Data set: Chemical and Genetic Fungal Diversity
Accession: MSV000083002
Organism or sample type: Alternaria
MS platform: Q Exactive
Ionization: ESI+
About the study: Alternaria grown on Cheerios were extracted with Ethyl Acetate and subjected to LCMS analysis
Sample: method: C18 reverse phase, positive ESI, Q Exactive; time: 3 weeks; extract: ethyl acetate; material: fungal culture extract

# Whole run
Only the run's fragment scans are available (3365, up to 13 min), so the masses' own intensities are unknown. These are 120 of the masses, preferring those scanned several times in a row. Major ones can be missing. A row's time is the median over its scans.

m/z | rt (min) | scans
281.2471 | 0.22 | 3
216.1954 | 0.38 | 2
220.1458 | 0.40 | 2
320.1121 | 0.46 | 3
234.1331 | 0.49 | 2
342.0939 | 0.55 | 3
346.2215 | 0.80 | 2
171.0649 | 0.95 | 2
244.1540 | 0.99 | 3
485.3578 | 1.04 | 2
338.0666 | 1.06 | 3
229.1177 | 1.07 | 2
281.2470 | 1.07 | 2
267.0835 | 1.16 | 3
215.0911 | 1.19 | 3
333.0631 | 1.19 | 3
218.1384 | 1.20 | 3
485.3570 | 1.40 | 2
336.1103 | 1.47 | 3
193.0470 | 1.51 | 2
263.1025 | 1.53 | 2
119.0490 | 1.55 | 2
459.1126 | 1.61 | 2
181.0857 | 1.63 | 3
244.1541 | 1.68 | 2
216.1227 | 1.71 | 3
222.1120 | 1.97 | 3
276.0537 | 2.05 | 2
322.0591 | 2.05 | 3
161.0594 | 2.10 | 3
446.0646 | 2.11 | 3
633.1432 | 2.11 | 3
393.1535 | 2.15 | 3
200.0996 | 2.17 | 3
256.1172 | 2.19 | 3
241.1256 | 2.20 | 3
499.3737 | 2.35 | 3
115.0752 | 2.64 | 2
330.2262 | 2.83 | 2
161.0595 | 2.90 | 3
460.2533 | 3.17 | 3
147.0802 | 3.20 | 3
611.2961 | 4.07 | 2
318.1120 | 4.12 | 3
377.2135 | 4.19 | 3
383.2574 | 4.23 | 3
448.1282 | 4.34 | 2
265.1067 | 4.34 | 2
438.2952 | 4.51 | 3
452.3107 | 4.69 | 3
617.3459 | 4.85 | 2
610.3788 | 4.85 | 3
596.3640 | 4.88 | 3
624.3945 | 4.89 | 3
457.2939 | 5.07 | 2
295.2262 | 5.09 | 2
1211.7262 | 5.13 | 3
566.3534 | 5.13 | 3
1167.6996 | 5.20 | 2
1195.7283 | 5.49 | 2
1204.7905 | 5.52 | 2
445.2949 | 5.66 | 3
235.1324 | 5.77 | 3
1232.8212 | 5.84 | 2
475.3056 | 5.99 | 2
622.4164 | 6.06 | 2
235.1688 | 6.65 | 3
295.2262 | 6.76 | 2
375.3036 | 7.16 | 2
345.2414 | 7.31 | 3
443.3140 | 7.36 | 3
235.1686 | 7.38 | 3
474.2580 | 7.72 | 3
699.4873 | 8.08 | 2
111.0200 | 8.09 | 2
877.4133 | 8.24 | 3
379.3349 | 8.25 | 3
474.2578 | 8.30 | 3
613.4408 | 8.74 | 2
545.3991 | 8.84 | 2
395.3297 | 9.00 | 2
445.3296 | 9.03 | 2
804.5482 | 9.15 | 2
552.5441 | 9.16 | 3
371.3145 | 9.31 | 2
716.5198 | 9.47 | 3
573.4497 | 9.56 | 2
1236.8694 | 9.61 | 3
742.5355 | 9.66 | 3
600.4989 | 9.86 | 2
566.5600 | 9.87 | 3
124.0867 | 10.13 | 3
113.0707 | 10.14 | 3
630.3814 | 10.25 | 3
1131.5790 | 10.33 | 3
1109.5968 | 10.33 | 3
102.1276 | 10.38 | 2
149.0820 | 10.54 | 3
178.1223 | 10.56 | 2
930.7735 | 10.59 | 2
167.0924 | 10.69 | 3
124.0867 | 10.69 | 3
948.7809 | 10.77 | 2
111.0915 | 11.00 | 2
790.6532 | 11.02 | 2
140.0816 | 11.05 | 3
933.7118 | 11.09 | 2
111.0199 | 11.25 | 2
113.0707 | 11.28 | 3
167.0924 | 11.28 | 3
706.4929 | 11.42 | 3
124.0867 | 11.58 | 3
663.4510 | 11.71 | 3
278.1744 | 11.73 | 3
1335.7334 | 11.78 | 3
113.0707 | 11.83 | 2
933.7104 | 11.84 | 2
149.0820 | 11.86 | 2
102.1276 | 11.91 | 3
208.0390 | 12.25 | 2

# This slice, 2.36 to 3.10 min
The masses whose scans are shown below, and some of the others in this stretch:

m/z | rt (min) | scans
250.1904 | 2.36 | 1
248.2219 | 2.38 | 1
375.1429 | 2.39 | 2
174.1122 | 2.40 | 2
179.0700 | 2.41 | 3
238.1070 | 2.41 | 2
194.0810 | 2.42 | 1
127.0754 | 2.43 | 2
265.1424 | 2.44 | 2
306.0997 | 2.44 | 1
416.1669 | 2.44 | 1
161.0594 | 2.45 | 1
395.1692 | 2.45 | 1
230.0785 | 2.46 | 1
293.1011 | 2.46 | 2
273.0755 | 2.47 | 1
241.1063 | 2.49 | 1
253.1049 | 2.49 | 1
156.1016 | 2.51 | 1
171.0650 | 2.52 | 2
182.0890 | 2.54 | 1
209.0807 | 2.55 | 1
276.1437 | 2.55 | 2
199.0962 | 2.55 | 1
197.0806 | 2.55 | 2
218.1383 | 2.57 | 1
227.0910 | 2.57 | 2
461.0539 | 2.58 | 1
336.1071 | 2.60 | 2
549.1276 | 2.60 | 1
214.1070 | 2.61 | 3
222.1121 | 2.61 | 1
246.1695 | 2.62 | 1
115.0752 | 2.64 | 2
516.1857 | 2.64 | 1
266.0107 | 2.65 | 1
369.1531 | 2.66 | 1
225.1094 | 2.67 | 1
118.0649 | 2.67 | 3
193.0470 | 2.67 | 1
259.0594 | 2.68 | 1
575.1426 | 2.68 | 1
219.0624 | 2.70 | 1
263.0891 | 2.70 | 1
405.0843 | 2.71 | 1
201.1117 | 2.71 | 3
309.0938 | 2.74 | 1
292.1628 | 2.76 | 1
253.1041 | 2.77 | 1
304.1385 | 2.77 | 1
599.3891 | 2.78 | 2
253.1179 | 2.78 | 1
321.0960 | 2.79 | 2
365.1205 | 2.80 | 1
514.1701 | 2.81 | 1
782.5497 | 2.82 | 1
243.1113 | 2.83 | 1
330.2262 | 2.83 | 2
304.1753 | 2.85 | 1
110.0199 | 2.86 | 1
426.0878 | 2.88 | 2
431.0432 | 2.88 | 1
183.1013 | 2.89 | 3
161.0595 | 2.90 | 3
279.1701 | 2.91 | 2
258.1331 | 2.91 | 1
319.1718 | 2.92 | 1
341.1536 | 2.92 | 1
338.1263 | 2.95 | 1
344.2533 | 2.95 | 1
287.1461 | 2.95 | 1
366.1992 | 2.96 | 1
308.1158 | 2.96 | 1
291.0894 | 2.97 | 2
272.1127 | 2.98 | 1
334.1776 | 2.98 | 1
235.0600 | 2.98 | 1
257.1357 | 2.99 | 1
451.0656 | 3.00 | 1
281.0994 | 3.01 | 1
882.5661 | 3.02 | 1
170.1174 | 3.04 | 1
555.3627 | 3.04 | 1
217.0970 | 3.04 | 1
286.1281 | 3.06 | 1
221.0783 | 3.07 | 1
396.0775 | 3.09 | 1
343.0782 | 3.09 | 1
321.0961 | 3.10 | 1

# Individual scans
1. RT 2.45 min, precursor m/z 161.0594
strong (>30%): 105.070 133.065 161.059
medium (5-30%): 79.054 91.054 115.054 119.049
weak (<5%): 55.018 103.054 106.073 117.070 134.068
The ion is C10H9O2+.
Peaks:
- m/z 161.059 precursor
- m/z 133.065 C9H9O+ (loss of CO)
- m/z 119.049 C8H7O+ (loss of C2H2O)
- m/z 117.070 C9H9+ (loss of CO2)
- m/z 115.054 C9H7+ (loss of CH2O2)
- m/z 105.070 C8H9+ (loss of C2O2)
- m/z 103.054 C8H7+ (loss of C2H2O2)
- m/z 91.054 C7H7+ (loss of C3H2O2)
- m/z 79.054 C6H7+ (loss of C4H2O2)
- m/z 55.018 C3H3O+

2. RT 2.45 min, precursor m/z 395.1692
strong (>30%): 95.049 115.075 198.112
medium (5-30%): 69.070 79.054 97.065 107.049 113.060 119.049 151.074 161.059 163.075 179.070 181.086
Ion formula probably C20H27O8+.
Peaks:
- m/z 181.086 C10H13O3+
- m/z 179.070 C10H11O3+
- m/z 163.075 C10H11O2+
- m/z 161.059 C10H9O2+
- m/z 119.049 C8H7O+
- m/z 115.075 C6H11O2+
- m/z 113.060 C6H9O2+
- m/z 107.049 C7H7O+
- m/z 97.065 C6H9O+
- m/z 95.049 C6H7O+
- m/z 79.054 C6H7+
- m/z 69.070 C5H9+
Chance of each structure for C20H26O8 [M+H]+:
- CC(=O)CC1CCC(=O)C=CC(=O)OC(CC(C)=O)CCC(O)C=CC(=O)O1, p=0.13
- something else, p=0.87

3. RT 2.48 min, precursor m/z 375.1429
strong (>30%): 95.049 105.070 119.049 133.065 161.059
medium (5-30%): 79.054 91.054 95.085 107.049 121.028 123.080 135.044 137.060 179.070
Ion formula probably C20H23O7+.
Peaks:
- m/z 179.070 C10H11O3+
- m/z 161.059 C10H9O2+
- m/z 137.060 C8H9O2+
- m/z 135.044 C8H7O2+
- m/z 133.065 C9H9O+
- m/z 123.080 C8H11O+
- m/z 121.028 C7H5O2+
- m/z 119.049 C8H7O+
- m/z 107.049 C7H7O+
- m/z 105.070 C8H9+
- m/z 95.085 C7H11+
- m/z 95.049 C6H7O+
- m/z 91.054 C7H7+
- m/z 79.054 C6H7+

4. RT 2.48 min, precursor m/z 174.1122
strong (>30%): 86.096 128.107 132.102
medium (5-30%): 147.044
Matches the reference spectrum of N-acetyl-l-leucine. Formula C8H15NO3, ion [M+H]+, structure CC(=O)NC(CC(C)C)C(=O)O. Alternative with the same formula: N-Acetyl-D-allo-isoleucine (CCC(C)C(N=C(C)O)C(=O)O).
Peaks:
- m/z 132.102 C6H14NO2+ (loss of C2H2O)
- m/z 128.107 C7H14NO+ (loss of CH2O2)
- m/z 86.096 C5H12N+ (loss of C3H4O3)

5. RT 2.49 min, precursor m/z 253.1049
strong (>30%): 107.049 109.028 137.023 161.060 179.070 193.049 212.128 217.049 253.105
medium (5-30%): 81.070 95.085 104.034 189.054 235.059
Ion formula probably C11H18NaO5+. Another ion of the same compound would help confirm this.
Peaks:
- m/z 253.105 precursor
- m/z 179.070 C10H11O3+
- m/z 161.060 C10H9O2+
- m/z 137.023 C7H5O3+
- m/z 109.028 C6H5O2+
- m/z 107.049 C7H7O+
- m/z 95.085 C7H11+
- m/z 81.070 C6H9+

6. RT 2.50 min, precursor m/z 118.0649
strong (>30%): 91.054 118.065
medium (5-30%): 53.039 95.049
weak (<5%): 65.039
The ion is C8H8N+.
Peaks:
- m/z 118.065 precursor
- m/z 91.054 C7H7+ (loss of HCN)
- m/z 65.039 C5H5+ (loss of C3H3N)
- m/z 53.039 C4H5+ (loss of C4H3N)

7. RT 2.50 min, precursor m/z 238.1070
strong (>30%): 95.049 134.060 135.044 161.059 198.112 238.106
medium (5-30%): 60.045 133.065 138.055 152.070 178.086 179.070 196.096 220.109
The ion is C12H16NO4+.
Peaks:
- m/z 238.106 precursor
- m/z 196.096 C10H14NO3+ (loss of C2H2O)
- m/z 179.070 C10H11O3+ (loss of C2H5NO)
- m/z 178.086 C10H12NO2+ (loss of C2H4O2)
- m/z 161.059 C10H9O2+ (loss of C2H7NO2)
- m/z 152.070 C8H10NO2+ (loss of C4H6O2)
- m/z 138.055 C7H8NO2+
- m/z 135.044 C8H7O2+
- m/z 134.060 C8H8NO+
- m/z 133.065 C9H9O+
- m/z 95.049 C6H7O+
- m/z 60.045 C2H6NO+

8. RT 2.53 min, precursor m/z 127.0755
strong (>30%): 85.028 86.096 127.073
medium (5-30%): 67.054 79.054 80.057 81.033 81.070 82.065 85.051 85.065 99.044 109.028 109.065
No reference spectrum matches. Formula: undetermined. Precursor loses C2H2O to 85.065, C3H6 to 85.028, CH2O2 to 81.070, C2H6O to 81.033. By mass alone: 109.065 C7H9O+, 99.044 C5H7O2+, 85.065 C5H9O+, 85.028 C4H5O2+, 82.065 C5H8N+, 81.070 C6H9+, 81.033 C5H5O+, 79.054 C6H7+, 67.054 C5H7+.

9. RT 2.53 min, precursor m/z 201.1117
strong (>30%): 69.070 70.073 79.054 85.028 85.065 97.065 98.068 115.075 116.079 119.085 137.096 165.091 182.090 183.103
The ion is C10H17O4+.
Peaks:
- m/z 165.091 C10H13O2+ (loss of 2 H2O)
- m/z 137.096 C9H13O+ (loss of CH2O2 + H2O)
- m/z 119.085 C9H11+
- m/z 115.075 C6H11O2+ (loss of C4H6O2)
- m/z 97.065 C6H9O+
- m/z 85.065 C5H9O+
- m/z 85.028 C4H5O2+
- m/z 79.054 C6H7+
- m/z 69.070 C5H9+

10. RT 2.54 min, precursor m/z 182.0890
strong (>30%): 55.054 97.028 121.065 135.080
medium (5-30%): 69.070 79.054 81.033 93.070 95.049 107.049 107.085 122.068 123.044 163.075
The ion is C10H13O3+. What was isolated is the M+1 isotope of that ion.

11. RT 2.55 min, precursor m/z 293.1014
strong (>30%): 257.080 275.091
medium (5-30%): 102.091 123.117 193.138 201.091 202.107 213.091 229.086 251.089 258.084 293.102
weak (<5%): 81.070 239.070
Level 3: C15H16O6 | [M+H]+ | Altenuene or isomer | COc1cc(O)c2c(c1)C1=CC(O)C(O)CC1(C)OC2=O.
Peaks:
- m/z 293.102 precursor
- m/z 275.091 C15H15O5+ (loss of H2O)
- m/z 257.080 C15H13O4+ (loss of 2 H2O)
- m/z 239.070 C15H11O3+ (loss of 3 H2O)
- m/z 229.086 C14H13O3+ (loss of CH2O2 + H2O)
- m/z 213.091 C14H13O2+ (loss of CH4O4)
- m/z 201.091 C13H13O2+ (loss of C2H4O4)

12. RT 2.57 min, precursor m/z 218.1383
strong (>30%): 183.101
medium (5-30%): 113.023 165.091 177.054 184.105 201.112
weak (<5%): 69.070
The ion is C10H20NO4+.
Peaks:
- m/z 201.112 C10H17O4+ (loss of NH3)
- m/z 183.101 C10H15O3+ (loss of H2O + NH3)
- m/z 165.091 C10H13O2+ (loss of 2 H2O + NH3)
- m/z 113.023 C5H5O3+
- m/z 69.070 C5H9+

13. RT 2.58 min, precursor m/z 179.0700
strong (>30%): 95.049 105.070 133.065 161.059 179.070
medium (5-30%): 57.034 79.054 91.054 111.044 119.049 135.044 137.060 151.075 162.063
The ion is C10H11O3+.
Peaks:
- m/z 179.070 precursor
- m/z 161.059 C10H9O2+ (loss of H2O)
- m/z 151.075 C9H11O2+ (loss of CO)
- m/z 137.060 C8H9O2+ (loss of C2H2O)
- m/z 135.044 C8H7O2+ (loss of C2H4O)
- m/z 133.065 C9H9O+ (loss of CH2O2)
- m/z 119.049 C8H7O+ (loss of C2H4O2)
- m/z 111.044 C6H7O2+ (loss of C4H4O)
- m/z 105.070 C8H9+ (loss of C2H2O3)
- m/z 95.049 C6H7O+ (loss of C4H4O2)
- m/z 91.054 C7H7+ (loss of C3H4O3)
- m/z 79.054 C6H7+
- m/z 57.034 C3H5O+

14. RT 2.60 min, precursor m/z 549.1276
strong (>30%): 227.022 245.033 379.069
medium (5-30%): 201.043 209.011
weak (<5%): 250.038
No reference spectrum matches. Formula candidates: C27H27NaO9P+, score 0.29.

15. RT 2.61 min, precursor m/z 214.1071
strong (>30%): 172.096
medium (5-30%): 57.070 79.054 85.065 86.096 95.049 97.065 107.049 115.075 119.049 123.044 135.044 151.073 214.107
The ion is C10H16NO4+.
Peaks:
- m/z 214.107 precursor
- m/z 172.096 C8H14NO3+ (loss of C2H2O)
- m/z 135.044 C8H7O2+
- m/z 123.044 C7H7O2+ (loss of C3H9NO2)
- m/z 119.049 C8H7O+
- m/z 115.075 C6H11O2+ (loss of C4H5NO2)
- m/z 107.049 C7H7O+
- m/z 97.065 C6H9O+
- m/z 95.049 C6H7O+
- m/z 85.065 C5H9O+
- m/z 79.054 C6H7+
- m/z 57.070 C4H9+

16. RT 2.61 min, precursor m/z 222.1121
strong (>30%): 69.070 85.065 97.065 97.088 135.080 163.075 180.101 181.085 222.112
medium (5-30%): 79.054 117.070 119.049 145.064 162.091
The ion is C12H16NO3+.
Peaks:
- m/z 222.112 precursor
- m/z 181.085 C10H13O3+ (loss of C2H3N)
- m/z 180.101 C10H14NO2+ (loss of C2H2O)
- m/z 163.075 C10H11O2+ (loss of C2H5NO)
- m/z 162.091 C10H12NO+ (loss of C2H4O2)
- m/z 145.064 C10H9O+ (loss of C2H7NO2)
- m/z 135.080 C9H11O+ (loss of C3H5NO2)
- m/z 119.049 C8H7O+
- m/z 117.070 C9H9+
- m/z 97.065 C6H9O+
- m/z 85.065 C5H9O+
- m/z 79.054 C6H7+
- m/z 69.070 C5H9+

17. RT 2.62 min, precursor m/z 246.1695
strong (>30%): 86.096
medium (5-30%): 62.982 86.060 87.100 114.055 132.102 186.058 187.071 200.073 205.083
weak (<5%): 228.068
The ion is C12H24NO4+. Likely class: Carboxylic acids and derivatives.
Peaks:
- m/z 132.102 C6H14NO2+
- m/z 114.055 C5H8NO2+
- m/z 86.096 C5H12N+
- m/z 86.060 C4H8NO+

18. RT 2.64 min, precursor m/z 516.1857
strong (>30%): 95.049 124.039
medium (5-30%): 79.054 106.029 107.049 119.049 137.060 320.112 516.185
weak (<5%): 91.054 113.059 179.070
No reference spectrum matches. Formula candidates: C26H30NO10+, score 0.82; C27H34NO5S2+, score 0.09. Under C26H30NO10+: assigned product ions: 320.112 C16H18NO6+, 179.070 C10H11O3+, 137.060 C8H9O2+, 119.049 C8H7O+, 113.059 C6H9O2+, 107.049 C7H7O+, 95.049 C6H7O+, 91.054 C7H7+, 79.054 C6H7+.

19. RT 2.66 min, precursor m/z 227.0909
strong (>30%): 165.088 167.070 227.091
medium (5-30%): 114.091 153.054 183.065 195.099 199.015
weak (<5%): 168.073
Ion C11H15O5+, likely [M+H]+ of C11H14O5; structure open.
Peaks:
- m/z 227.091 precursor
- m/z 183.065 C9H11O4+ (loss of C2H4O)
- m/z 167.070 C9H11O3+ (loss of C2H4O2)
- m/z 153.054 C8H9O3+ (loss of C3H6O2)

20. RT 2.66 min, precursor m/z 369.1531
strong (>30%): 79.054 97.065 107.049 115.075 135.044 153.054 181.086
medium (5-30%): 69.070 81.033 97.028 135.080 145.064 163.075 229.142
Ion C18H25O8+, likely [M+H]+ of C18H24O8; structure open.
Peaks:
- m/z 229.142 C12H21O4+
- m/z 181.086 C10H13O3+
- m/z 163.075 C10H11O2+
- m/z 153.054 C8H9O3+
- m/z 145.064 C10H9O+
- m/z 135.080 C9H11O+
- m/z 135.044 C8H7O2+
- m/z 115.075 C6H11O2+
- m/z 107.049 C7H7O+
- m/z 97.065 C6H9O+
- m/z 97.028 C5H5O2+
- m/z 81.033 C5H5O+
- m/z 79.054 C6H7+
- m/z 69.070 C5H9+

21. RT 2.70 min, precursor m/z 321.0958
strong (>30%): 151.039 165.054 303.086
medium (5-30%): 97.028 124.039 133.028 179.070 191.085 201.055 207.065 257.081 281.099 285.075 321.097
Ion formula probably C16H17O7+.
Peaks:
- m/z 321.097 precursor
- m/z 303.086 C16H15O6+ (loss of H2O)
- m/z 285.075 C16H13O5+ (loss of 2 H2O)
- m/z 257.081 C15H13O4+ (loss of CH2O2 + H2O)
- m/z 207.065 C11H11O4+
- m/z 201.055 C12H9O3+
- m/z 191.085 C15H11+
- m/z 179.070 C10H11O3+
- m/z 165.054 C9H9O3+
- m/z 151.039 C8H7O3+
- m/z 133.028 C8H5O2+
- m/z 97.028 C5H5O2+

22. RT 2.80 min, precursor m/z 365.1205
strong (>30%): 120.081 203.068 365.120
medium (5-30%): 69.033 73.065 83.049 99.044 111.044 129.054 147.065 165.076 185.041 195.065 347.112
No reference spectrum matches. Formula: undetermined. Precursor loses C6H10O5 to 203.068. By mass alone: 165.076 C6H13O5+, 147.065 C6H11O4+, 129.054 C6H9O3+, 120.081 C8H10N+, 111.044 C6H7O2+, 99.044 C5H7O2+, 83.049 C5H7O+, 73.065 C4H9O+, 69.033 C4H5O+.

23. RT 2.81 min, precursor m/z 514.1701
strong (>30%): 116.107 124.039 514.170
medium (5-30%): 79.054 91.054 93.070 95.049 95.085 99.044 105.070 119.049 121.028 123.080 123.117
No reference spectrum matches. Formula candidates: C26H28NO10+, score 0.74. Under C26H28NO10+: assigned ions: 123.117 C9H15+, 123.080 C8H11O+, 121.028 C7H5O2+, 119.049 C8H7O+, 105.070 C8H9+, 99.044 C5H7O2+, 95.085 C7H11+, 95.049 C6H7O+, 93.070 C7H9+, 91.054 C7H7+, 79.054 C6H7+.

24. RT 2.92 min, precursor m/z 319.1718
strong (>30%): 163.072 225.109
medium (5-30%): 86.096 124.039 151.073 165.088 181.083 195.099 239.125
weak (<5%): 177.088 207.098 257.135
[M+H]+ of C11H22N6O5; a weak lead is COCN(CO)c1nc(NCO)nc(N(COC)COC)n1 or something close to it.
Peaks:
- m/z 257.135 C9H17N6O3+ (loss of C2H6O2)
- m/z 239.125 C9H15N6O2+
- m/z 225.109 C8H13N6O2+
- m/z 207.098 C8H11N6O+
- m/z 165.088 C6H9N6+
- m/z 163.072 C6H7N6+
- m/z 124.039 C6H6NO2+
- m/z 86.096 C5H12N+
Chance of each structure for C11H22N6O5 [M+H]+:
- COCN(CO)c1nc(NCO)nc(N(COC)COC)n1, p=0.30
- COCNc1nc(N(CO)COC)nc(N(CO)COC)n1, p=0.24
- something else, p=0.46

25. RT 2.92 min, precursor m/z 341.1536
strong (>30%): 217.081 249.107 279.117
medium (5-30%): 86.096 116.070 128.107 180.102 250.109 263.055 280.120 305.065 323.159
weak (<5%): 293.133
Elutes with scan 24, and the two masses fit one molecule, C11H22N6O5, as [M+H]+ there and [M+Na]+ here. The ion is then C11H22N6NaO5+.
Peaks:
- m/z 293.133 C10H18N6NaO3+ (loss of CH4O2)
- m/z 279.117 C9H16N6NaO3+ (loss of C2H6O2)
- m/z 249.107 C8H14N6NaO2+ (loss of C3H8O3)
- m/z 128.107 C7H14NO+
- m/z 116.070 C5H10NO2+
- m/z 86.096 C5H12N+
Chance of each structure for C11H22N6O5 [M+Na]+:
- COCNc1nc(N(CO)COC)nc(N(CO)COC)n1, p=0.20
- COCN(CO)c1nc(NCO)nc(N(COC)COC)n1, p=0.17
- something else, p=0.63

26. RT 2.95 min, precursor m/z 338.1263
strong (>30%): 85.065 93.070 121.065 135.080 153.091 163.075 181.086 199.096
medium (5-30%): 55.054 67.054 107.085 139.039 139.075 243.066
Ion C13H24NO7S+, likely [M+NH4]+ of C13H20O7S; structure open.
Peaks:
- m/z 199.096 C10H15O4+
- m/z 181.086 C10H13O3+
- m/z 163.075 C10H11O2+
- m/z 153.091 C9H13O2+
- m/z 139.075 C8H11O2+
- m/z 139.039 C7H7O3+
- m/z 135.080 C9H11O+
- m/z 121.065 C8H9O+
- m/z 107.085 C8H11+
- m/z 93.070 C7H9+
- m/z 85.065 C5H9O+
- m/z 67.054 C5H7+
- m/z 55.054 C4H7+

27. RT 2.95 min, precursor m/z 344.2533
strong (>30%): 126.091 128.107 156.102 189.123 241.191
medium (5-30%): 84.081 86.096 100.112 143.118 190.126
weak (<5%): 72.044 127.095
Ion formula probably C17H34N3O4+.
Peaks:
- m/z 241.191 C13H25N2O2+
- m/z 189.123 C8H17N2O3+
- m/z 156.102 C8H14NO2+
- m/z 143.118 C7H15N2O+
- m/z 128.107 C7H14NO+
- m/z 126.091 C7H12NO+
- m/z 100.112 C6H14N+
- m/z 86.096 C5H12N+
- m/z 84.081 C5H10N+
- m/z 72.044 C3H6NO+

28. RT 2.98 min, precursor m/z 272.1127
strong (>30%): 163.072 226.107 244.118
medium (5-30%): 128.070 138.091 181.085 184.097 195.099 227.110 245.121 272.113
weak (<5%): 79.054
Ion formula probably C12H18NO6+. This scan alone may not settle the call.
Peaks:
- m/z 272.113 precursor
- m/z 244.118 C11H18NO5+ (loss of CO)
- m/z 226.107 C11H16NO4+ (loss of CH2O2)
- m/z 184.097 C9H14NO3+ (loss of C3H4O3)
- m/z 181.085 C10H13O3+ (loss of C2H5NO3)
- m/z 138.091 C8H12NO+
- m/z 128.070 C6H10NO2+
- m/z 79.054 C6H7+

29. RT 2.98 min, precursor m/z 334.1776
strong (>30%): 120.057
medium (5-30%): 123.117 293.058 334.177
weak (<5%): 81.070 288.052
Ion C16H29ClNO4+, likely [M+H]+ of C16H28ClNO4; structure open.
Peaks:
- m/z 334.177 precursor
- m/z 123.117 C9H15+
- m/z 120.057 C5H11ClN+
- m/z 81.070 C6H9+
Chance of each structure for C16H28ClNO4 [M+H]+:
- CC1(C)CC(OC(=O)CCCC(=O)O)CC(C)(C)N1CCCl (in silico), p=0.14
- something else, p=0.86

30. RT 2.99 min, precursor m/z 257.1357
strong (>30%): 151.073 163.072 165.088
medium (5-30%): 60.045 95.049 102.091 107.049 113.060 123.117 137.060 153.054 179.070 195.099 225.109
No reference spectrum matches. Formula: undetermined. Precursor loses CH4O to 225.109. By mass alone: 102.091 C5H12NO+, 60.045 C2H6NO+.

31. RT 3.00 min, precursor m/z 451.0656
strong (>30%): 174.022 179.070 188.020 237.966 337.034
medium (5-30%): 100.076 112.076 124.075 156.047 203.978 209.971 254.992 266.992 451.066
Ion formula probably C16H23N2O7S3+.
Peaks:
- m/z 451.066 precursor
- m/z 337.034 C11H17N2O4S3+
- m/z 209.971 C4H4NO7S+
- m/z 203.978 C6H6NO3S2+
- m/z 179.070 C10H11O3+
- m/z 174.022 C6H8NO3S+
- m/z 156.047 C7H10NOS+
- m/z 124.075 C7H10NO+
- m/z 112.076 C6H10NO+
- m/z 100.076 C5H10NO+

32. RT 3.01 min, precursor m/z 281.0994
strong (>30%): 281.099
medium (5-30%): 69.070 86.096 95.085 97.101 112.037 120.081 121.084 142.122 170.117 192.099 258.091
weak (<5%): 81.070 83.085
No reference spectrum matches. Formula: undetermined. By mass alone: 120.081 C8H10N+, 97.101 C7H13+, 95.085 C7H11+, 86.096 C5H12N+, 83.085 C6H11+, 81.070 C6H9+, 69.070 C5H9+.

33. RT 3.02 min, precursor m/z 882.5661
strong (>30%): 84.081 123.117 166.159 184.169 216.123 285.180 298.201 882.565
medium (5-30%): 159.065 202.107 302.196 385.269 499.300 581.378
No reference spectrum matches. Formula: undetermined. By mass alone: 166.159 C11H20N+, 159.065 C7H11O4+, 123.117 C9H15+, 84.081 C5H10N+.

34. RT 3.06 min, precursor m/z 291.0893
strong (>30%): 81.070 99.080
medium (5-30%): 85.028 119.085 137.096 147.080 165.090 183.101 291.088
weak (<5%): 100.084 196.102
Ion C12H19O6S+, likely [M+H]+ of C12H18O6S; structure open. This scan alone may not settle the call.
Peaks:
- m/z 291.088 precursor
- m/z 183.101 C10H15O3+
- m/z 165.090 C10H13O2+
- m/z 147.080 C10H11O+
- m/z 137.096 C9H13O+
- m/z 119.085 C9H11+
- m/z 99.080 C6H11O+
- m/z 85.028 C4H5O2+
- m/z 81.070 C6H9+

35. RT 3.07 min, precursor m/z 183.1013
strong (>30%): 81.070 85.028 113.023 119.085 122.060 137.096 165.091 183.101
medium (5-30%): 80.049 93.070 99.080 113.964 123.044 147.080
Ion C10H15O3+, likely [M+H]+ of C10H14O3; structure open.
Peaks:
- m/z 183.101 precursor
- m/z 165.091 C10H13O2+ (loss of H2O)
- m/z 147.080 C10H11O+ (loss of 2 H2O)
- m/z 137.096 C9H13O+ (loss of CH2O2)
- m/z 123.044 C7H7O2+ (loss of C3H8O)
- m/z 119.085 C9H11+ (loss of CH2O2 + H2O)
- m/z 113.023 C5H5O3+ (loss of C5H10)
- m/z 99.080 C6H11O+ (loss of C4H4O2)
- m/z 93.070 C7H9+ (loss of C3H6O3)
- m/z 85.028 C4H5O2+ (loss of C6H10O)
- m/z 81.070 C6H9+

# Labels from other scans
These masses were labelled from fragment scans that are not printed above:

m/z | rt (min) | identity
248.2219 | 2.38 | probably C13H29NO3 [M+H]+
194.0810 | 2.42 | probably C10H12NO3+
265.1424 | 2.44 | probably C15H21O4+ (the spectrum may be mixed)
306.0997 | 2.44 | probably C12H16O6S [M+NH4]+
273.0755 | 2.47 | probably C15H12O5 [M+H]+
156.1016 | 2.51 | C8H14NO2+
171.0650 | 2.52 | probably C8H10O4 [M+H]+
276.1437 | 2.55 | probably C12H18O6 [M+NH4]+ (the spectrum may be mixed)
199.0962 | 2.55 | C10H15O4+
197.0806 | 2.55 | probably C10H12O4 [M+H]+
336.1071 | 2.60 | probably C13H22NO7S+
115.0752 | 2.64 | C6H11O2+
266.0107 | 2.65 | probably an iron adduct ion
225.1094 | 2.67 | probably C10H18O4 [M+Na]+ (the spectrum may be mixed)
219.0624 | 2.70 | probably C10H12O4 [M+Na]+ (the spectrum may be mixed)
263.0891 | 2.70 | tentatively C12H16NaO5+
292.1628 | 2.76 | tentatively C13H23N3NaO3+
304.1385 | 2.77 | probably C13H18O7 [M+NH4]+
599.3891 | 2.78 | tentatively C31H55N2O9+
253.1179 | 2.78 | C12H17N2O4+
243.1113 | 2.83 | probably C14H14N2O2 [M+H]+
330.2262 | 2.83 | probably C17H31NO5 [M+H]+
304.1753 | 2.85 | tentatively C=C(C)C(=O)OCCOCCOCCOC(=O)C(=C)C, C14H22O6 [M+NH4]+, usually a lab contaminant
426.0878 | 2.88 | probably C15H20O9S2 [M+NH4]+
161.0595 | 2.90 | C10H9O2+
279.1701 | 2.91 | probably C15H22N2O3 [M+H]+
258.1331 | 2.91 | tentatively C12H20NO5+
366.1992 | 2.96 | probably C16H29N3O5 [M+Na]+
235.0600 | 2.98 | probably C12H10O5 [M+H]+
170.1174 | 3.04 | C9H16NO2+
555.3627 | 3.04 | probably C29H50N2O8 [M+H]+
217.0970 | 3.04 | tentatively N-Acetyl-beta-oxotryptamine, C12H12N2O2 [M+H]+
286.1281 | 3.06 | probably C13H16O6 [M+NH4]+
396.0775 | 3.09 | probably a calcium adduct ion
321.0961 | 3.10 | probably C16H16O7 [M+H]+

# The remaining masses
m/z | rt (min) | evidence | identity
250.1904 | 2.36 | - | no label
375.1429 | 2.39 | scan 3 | tentatively C20H23O7+
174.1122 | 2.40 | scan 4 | putatively N-acetyl-l-leucine or an isomer, C8H15NO3 [M+H]+
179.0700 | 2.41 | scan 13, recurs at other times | C10H11O3+ (perhaps background, or a peak's tail)
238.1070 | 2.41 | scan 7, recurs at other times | C12H16NO4+ (perhaps background, or a peak's tail)
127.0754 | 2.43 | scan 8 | no label
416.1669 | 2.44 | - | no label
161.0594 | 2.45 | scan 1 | C10H9O2+
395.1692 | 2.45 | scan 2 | tentatively C20H27O8+
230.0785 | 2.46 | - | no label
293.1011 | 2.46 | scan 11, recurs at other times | tentatively Altenuene or an isomer, C15H16O6 [M+H]+ (perhaps background, or a peak's tail)
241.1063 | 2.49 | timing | probably [M+H-H2O]+ of the molecule that gives 276.1437 (C12H18O6)
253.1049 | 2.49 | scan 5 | tentatively C11H18NaO5+
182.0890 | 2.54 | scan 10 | perhaps an isotope peak of C10H13O3+
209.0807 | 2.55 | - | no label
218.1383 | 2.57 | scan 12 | C10H20NO4+
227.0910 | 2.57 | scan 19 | probably C11H14O5 [M+H]+
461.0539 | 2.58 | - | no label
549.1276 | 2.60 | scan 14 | no label
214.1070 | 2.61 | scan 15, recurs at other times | C10H16NO4+ (perhaps background, or a peak's tail)
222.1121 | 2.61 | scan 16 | C12H16NO3+
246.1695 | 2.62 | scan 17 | C12H24NO4+
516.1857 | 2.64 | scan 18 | no label
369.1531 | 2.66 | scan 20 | probably C18H24O8 [M+H]+
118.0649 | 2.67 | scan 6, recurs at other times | C8H8N+ (perhaps background, or a peak's tail)
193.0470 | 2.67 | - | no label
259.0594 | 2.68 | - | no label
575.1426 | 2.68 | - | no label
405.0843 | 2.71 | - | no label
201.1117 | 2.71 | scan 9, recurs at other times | C10H17O4+ (perhaps background, or a peak's tail)
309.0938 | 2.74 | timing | probably [M+Na]+ of the molecule that gives 304.1385 (C13H18O7)
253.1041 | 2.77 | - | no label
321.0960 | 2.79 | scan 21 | tentatively C16H17O7+
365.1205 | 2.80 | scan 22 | no label
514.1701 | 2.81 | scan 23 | no label
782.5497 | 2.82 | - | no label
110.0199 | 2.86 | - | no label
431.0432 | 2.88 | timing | probably [M+Na]+ of the molecule that gives 426.0878 (C15H20O9S2)
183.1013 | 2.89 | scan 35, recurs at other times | probably C10H14O3 [M+H]+ (perhaps background, or a peak's tail)
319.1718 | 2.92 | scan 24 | tentatively COCN(CO)c1nc(NCO)nc(N(COC)COC)n1 or an isomer, C11H22N6O5 [M+H]+, usually a lab contaminant
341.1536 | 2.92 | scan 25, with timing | probably [M+Na]+ of the molecule that gives 319.1718 (tentatively COCN(CO)c1nc(NCO)nc(N(COC)COC)n1 or an isomer), usually a lab contaminant
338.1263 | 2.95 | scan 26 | probably C13H20O7S [M+NH4]+
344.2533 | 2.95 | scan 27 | tentatively C17H34N3O4+
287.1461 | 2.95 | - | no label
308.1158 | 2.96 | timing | probably [M+NH4]+ of the molecule that gives 291.0894 (C12H18O6S)
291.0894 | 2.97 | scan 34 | probably C12H18O6S [M+H]+
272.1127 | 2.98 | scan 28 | tentatively C12H18NO6+
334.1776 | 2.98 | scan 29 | probably C16H28ClNO4 [M+H]+
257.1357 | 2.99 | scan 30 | no label
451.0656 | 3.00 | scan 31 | tentatively C16H23N2O7S3+
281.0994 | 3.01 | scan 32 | no label
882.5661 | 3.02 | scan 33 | no label
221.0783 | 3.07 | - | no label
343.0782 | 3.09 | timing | probably [M+Na]+ of the molecule that gives 321.0961 (C16H16O7)

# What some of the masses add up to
- At 2.55 min, 2 masses probably come from one molecule, C12H18O6: 276.1437 [M+NH4]+ and 241.1063 [M+H-H2O]+.
- At 2.77 min, 2 masses probably come from one molecule, C13H18O7: 304.1385 [M+NH4]+ and 309.0938 [M+Na]+.
- At 2.88 min, 2 masses probably come from one molecule, C15H20O9S2: 426.0878 [M+NH4]+ and 431.0432 [M+Na]+.
- At 2.92 min, 2 masses probably come from one molecule, tentatively COCN(CO)c1nc(NCO)nc(N(COC)COC)n1 or an isomer (C11H22N6O5), usually a lab contaminant: 319.1718 [M+H]+ and 341.1536 [M+Na]+.
- At 2.97 min, 2 masses probably come from one molecule, C12H18O6S: 291.0894 [M+H]+ and 308.1158 [M+NH4]+.
- At 3.10 min, 2 masses probably come from one molecule, C16H16O7: 321.0961 [M+H]+ and 343.0782 [M+Na]+.